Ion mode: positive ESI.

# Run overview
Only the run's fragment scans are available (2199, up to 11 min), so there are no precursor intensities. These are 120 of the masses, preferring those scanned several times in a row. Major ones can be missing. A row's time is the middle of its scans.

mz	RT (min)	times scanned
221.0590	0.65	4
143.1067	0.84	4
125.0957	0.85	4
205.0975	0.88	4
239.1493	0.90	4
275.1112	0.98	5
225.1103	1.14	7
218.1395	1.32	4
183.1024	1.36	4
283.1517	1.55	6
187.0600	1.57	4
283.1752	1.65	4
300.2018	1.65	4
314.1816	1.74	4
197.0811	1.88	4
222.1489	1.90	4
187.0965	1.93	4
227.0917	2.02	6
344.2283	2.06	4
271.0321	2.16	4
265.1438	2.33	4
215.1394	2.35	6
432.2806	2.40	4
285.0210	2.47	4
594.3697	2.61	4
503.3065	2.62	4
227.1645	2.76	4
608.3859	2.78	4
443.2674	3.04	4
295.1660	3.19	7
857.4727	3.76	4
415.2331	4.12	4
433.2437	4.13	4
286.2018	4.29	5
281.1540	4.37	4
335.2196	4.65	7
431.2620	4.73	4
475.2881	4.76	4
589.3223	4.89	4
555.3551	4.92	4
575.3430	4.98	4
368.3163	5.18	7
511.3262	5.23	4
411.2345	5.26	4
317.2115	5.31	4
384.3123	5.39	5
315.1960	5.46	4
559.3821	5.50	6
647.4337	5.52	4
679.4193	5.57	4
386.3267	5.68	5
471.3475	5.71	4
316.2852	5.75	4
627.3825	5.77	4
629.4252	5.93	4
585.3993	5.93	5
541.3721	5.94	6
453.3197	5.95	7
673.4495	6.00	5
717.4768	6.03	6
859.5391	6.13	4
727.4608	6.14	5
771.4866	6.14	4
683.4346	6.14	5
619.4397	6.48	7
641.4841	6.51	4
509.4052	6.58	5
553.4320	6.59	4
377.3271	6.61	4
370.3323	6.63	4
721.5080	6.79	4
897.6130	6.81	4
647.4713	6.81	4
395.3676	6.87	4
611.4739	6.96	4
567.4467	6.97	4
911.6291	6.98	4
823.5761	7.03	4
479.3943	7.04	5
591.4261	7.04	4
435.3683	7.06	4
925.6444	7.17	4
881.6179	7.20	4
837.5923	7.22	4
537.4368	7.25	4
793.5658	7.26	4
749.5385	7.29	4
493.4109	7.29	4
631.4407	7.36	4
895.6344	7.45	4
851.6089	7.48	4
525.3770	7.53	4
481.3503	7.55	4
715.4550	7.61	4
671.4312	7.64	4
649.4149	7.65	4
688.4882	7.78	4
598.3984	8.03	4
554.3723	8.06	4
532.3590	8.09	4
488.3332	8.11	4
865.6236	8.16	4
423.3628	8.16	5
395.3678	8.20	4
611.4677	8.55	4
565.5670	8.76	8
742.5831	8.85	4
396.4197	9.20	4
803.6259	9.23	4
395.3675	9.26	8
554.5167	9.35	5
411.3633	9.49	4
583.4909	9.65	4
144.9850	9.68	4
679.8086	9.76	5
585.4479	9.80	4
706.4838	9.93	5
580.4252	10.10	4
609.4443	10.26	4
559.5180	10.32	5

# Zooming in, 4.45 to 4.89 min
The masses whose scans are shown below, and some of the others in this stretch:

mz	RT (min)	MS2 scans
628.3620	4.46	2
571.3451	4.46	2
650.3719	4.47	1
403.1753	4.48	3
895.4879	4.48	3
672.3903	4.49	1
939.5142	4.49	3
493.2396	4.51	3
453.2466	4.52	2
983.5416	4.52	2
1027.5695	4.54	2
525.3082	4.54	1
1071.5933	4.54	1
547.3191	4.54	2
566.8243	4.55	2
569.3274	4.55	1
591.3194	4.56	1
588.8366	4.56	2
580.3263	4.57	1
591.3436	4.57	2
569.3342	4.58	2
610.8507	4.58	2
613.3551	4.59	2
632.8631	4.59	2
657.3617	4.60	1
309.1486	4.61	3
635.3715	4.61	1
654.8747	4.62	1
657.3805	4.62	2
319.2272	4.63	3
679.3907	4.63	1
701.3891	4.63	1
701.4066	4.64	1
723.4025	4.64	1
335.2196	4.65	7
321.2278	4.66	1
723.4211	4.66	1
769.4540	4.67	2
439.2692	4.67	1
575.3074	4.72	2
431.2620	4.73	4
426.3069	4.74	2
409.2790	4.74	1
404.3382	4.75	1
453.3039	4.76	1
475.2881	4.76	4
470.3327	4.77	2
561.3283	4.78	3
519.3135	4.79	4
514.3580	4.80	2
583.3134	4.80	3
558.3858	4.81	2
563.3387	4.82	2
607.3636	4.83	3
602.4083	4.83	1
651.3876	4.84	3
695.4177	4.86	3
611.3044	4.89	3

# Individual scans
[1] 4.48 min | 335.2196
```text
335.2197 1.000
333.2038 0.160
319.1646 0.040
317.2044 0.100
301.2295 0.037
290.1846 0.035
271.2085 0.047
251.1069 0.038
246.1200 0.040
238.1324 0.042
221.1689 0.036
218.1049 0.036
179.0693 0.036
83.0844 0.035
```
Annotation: Best ion formula, uncertain: C18H32NaO4+.

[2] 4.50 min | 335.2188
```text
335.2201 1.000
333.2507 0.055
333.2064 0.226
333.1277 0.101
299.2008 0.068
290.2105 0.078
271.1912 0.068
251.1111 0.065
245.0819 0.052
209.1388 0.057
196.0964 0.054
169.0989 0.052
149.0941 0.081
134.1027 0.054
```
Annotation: Best ion formula, uncertain: C18H32NaO4+. A better scan would help confirm this.

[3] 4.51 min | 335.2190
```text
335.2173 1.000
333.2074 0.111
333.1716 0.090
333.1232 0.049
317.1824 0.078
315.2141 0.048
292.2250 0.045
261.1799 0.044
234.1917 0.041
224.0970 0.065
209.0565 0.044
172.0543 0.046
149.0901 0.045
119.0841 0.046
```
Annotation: Best ion formula, uncertain: C18H32NaO4+. A better scan would help confirm this.

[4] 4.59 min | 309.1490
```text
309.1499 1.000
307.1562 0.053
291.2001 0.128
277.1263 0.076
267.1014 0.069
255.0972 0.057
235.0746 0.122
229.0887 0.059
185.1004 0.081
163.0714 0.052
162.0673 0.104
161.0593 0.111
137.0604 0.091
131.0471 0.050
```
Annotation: Composition C20H21O3+; not identified further. A better scan would help confirm this.

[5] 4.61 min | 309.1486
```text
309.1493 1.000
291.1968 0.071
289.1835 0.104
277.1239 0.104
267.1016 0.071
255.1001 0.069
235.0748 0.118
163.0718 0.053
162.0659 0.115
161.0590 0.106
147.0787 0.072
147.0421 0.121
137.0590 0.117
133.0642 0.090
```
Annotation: Composition C20H21O3+; not identified further. A better scan would help confirm this.

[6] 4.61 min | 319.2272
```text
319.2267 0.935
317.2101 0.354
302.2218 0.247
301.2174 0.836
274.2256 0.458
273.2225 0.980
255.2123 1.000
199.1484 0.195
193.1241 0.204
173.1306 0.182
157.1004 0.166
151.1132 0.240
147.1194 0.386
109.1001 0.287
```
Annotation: Composition C20H31O3+; not identified further. A better scan would help confirm this.

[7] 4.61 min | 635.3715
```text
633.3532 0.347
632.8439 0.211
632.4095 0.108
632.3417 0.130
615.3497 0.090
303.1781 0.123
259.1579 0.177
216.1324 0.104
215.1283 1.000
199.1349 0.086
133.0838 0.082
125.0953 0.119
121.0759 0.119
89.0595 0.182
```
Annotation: Small ions: 121.0759 C7H9N2+, 89.0595 C4H9O2+.

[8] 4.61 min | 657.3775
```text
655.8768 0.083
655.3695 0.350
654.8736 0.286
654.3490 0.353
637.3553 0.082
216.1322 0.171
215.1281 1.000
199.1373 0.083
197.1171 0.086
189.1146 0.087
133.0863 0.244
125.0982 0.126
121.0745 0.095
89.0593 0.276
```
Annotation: Small ions: 133.0863 C6H13O3+, 89.0593 C4H9O2+.

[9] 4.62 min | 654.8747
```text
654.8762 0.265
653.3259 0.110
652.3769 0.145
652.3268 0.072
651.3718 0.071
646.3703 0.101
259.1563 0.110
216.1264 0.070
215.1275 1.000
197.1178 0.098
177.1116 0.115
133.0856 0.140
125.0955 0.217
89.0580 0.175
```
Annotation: Small ions: 133.0856 C6H13O3+.

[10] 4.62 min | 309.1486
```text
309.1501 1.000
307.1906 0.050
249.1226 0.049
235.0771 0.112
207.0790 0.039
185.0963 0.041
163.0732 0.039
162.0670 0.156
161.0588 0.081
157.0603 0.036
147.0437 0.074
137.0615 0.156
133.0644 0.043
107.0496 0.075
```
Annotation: Small ions: 107.0496 C7H7O+.

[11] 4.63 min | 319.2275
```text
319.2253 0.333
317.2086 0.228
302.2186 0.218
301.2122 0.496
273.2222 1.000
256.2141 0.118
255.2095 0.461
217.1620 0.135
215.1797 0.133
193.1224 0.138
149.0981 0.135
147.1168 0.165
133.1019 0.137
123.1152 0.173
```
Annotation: Composition C20H31O3+; not identified further. A better scan would help confirm this.

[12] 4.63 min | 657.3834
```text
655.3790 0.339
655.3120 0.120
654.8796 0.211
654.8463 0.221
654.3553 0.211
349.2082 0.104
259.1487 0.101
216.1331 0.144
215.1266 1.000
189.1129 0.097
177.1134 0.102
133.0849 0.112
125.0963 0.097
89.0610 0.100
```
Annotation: Small ions: 125.0963 C8H13O+.

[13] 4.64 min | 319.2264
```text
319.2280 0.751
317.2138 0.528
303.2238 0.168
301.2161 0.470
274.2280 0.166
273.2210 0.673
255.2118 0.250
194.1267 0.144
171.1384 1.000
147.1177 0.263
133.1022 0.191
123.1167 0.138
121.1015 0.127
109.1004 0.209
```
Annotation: Composition C20H31O3+; not identified further. Confidence 1.00.
Peaks:
- 109.1004 C8H13+
- 121.1015 C9H13+ (C11H18O3 lost)
- 123.1167 C9H15+ (C11H16O3 lost)
- 171.1384 C10H19O2+ (C10H12O lost)
- 273.2210 C19H29O+ (CH2O2 lost)
- 274.2280 C19H30O+•
- 301.2161 C20H29O2+ (H2O lost)
- 319.2280 C20H31O3+ (precursor)

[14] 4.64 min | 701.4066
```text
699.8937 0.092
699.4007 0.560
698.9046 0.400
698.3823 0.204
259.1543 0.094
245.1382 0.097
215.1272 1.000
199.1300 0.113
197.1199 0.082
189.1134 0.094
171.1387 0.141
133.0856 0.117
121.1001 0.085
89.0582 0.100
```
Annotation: Small ions: 133.0856 C6H13O3+.

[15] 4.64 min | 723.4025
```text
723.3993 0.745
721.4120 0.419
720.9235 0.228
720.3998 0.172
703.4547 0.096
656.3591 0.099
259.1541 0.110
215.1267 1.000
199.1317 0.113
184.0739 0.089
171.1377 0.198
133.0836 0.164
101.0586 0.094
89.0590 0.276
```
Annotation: Small ions: 171.1377 C10H19O2+, 89.0590 C4H9O2+.

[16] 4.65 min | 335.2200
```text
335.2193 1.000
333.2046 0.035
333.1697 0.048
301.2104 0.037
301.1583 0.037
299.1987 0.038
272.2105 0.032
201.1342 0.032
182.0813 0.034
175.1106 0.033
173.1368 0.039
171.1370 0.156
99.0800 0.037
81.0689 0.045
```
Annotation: Best ion formula, uncertain: C18H32NaO4+. A better scan would help confirm this.

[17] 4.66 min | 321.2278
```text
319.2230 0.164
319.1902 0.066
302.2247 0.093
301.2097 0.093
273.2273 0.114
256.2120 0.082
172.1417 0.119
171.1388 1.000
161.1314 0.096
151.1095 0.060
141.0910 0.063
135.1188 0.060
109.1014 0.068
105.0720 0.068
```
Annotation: Best ion formula, uncertain: C16H33O6+. A better scan would help confirm this.

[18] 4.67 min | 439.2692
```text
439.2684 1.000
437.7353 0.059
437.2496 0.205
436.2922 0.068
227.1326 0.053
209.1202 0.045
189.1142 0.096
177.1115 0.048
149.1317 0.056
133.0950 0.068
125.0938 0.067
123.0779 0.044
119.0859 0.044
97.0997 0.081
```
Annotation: Best ion formula, uncertain: C24H39O7+. This ion alone may not settle the call.

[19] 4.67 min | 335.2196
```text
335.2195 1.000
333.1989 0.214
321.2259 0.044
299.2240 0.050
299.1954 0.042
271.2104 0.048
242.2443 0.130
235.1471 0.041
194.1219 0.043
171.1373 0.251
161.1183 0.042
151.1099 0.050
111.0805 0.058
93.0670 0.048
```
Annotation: Best ion formula, uncertain: C18H32NaO4+.

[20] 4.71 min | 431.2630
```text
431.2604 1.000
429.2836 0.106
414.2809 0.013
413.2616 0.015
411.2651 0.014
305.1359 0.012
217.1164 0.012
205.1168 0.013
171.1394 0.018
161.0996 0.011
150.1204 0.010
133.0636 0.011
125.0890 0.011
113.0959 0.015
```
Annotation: Small ions: 113.0959 C7H13O+.

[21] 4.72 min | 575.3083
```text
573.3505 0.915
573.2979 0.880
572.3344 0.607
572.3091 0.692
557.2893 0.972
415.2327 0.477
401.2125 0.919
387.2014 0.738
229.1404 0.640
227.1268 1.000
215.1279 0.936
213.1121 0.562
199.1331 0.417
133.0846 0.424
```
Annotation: Best ion formula, uncertain: C28H47O12+. A better scan would help confirm this.

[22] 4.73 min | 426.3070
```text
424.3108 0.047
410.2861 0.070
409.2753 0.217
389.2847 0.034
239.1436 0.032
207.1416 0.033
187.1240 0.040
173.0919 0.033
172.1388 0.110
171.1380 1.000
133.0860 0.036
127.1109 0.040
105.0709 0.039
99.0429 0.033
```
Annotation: Small ions: 171.1380 C10H19O2+. Tentative formulas, best first: C20H44NO8+, score 0.10.

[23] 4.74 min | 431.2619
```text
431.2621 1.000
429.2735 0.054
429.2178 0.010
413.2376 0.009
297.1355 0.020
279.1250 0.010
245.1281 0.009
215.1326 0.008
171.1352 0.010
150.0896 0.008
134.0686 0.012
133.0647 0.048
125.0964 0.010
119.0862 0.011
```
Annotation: Best ion formula, uncertain: C20H40NaO8+. This ion alone may not settle the call.

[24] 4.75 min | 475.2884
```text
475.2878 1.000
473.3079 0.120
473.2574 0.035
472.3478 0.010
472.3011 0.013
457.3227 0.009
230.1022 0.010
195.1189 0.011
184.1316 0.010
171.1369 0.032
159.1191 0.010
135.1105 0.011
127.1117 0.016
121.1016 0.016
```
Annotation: Small ions: 127.1117 C8H15O+, 121.1016 C9H13+.

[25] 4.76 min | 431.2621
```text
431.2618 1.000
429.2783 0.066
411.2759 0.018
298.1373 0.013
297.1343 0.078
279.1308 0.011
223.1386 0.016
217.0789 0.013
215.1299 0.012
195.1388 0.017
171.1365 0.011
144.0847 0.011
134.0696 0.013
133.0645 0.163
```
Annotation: Best ion formula, uncertain: C20H40NaO8+. This ion alone may not settle the call.

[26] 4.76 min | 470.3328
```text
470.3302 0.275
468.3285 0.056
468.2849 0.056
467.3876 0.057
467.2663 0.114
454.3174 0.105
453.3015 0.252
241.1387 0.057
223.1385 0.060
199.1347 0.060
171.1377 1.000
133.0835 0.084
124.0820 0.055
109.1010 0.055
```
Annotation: Ion C22H48NO9+, likely [M+NH4]+ of C22H44O9; structure open. Confidence 0.92. Class: Fatty Acyls. A better scan would help confirm this.
Peaks:
- 109.1010 C8H13+
- 171.1377 C10H19O2+
- 470.3302 C22H48NO9+ (precursor)
Structure candidates for C22H44O9 [M+NH4]+, most likely first:
- 0.44 CCCCCCCC(=O)OCCOCCOCCOCCOCCOCCOCCO
- 0.22 CCCCC(CC)C(=O)OCCOCCOCCOCCOCCOCCOCCO
- 0.34 not listed

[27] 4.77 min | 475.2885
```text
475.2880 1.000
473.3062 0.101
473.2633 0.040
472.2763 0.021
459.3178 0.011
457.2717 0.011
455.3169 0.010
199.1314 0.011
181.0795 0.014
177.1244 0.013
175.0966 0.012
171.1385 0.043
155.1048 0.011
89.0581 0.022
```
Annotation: Comes out with scan 26, and together they fit one molecule, C22H44O9, as [M+NH4]+ there and [M+Na]+ here. That would make the ion C22H44NaO9+.

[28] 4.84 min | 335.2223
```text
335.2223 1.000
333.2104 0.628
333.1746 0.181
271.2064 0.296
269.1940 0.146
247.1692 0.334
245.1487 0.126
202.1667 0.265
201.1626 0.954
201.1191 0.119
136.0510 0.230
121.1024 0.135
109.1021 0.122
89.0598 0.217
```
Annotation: Ion C20H31O4+, likely [M+H]+ of C20H30O4; structure open.

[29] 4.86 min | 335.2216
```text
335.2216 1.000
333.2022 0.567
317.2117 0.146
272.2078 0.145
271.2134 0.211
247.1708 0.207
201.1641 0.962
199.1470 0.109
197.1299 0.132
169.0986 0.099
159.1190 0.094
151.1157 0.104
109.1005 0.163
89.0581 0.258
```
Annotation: Ion C20H31O4+, likely [M+H]+ of C20H30O4; structure open.

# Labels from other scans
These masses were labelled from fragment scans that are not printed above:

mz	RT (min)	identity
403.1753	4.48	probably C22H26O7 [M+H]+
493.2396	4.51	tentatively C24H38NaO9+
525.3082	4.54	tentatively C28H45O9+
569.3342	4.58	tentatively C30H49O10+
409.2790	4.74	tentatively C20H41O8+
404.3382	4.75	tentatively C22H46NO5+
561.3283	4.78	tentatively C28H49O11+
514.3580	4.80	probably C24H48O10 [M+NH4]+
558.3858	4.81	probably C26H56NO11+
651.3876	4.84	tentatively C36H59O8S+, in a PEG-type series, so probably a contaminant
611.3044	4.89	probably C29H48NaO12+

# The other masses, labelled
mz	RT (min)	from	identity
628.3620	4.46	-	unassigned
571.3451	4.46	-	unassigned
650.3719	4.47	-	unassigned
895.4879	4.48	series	likely an ethoxylated polymer, one of a series with steps of C2H4O
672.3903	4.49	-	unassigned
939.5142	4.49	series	likely an ethoxylated polymer, one of a series with steps of C2H4O
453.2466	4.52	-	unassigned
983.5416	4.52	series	likely an ethoxylated polymer, one of a series with steps of C2H4O
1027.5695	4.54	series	likely an ethoxylated polymer, one of a series with steps of C2H4O
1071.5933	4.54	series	likely an ethoxylated polymer, one of a series with steps of C2H4O
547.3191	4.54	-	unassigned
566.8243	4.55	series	likely an ethoxylated polymer, one of a series with steps of C2H4O
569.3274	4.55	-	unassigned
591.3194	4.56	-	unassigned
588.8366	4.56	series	likely an ethoxylated polymer, one of a series with steps of C2H4O
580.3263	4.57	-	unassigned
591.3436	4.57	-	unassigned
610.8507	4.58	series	likely an ethoxylated polymer, one of a series with steps of C2H4O
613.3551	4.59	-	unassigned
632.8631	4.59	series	likely an ethoxylated polymer, one of a series with steps of C2H4O
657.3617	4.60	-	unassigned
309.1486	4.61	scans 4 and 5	probably C20H21O3+
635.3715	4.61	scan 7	unassigned
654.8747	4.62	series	likely an ethoxylated polymer, one of a series with steps of C2H4O
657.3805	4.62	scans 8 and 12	unassigned
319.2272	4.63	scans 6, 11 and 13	probably C20H31O3+
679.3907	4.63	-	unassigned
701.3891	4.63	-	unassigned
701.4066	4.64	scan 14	unassigned
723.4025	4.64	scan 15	unassigned
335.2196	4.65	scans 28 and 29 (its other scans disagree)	probably C20H30O4 [M+H]+
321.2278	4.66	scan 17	tentatively C16H33O6+
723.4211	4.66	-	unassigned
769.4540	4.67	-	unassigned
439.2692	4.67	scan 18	tentatively C24H39O7+
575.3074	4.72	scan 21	tentatively C28H47O12+
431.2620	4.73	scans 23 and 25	tentatively C20H40NaO8+, in a PEG-type series, so probably a contaminant
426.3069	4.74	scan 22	unassigned
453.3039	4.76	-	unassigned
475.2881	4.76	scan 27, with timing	probably [M+Na]+ of the molecule that gives 470.3327 (C22H44O9)
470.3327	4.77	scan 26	probably C22H44O9 [M+NH4]+
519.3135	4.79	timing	probably [M+Na]+ of the molecule that gives 514.3580 (C24H48O10)
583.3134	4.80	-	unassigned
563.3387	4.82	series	likely an ethoxylated polymer, one of a series with steps of C2H4O
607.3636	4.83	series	likely an ethoxylated polymer, one of a series with steps of C2H4O
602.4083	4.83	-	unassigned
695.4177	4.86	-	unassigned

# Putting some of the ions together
- At 4.77 min, 2 masses probably come from one molecule, C22H44O9: 470.3327 [M+NH4]+ and 475.2881 [M+Na]+.
- At 4.80 min, 2 masses probably come from one molecule, C24H48O10: 514.3580 [M+NH4]+ and 519.3135 [M+Na]+.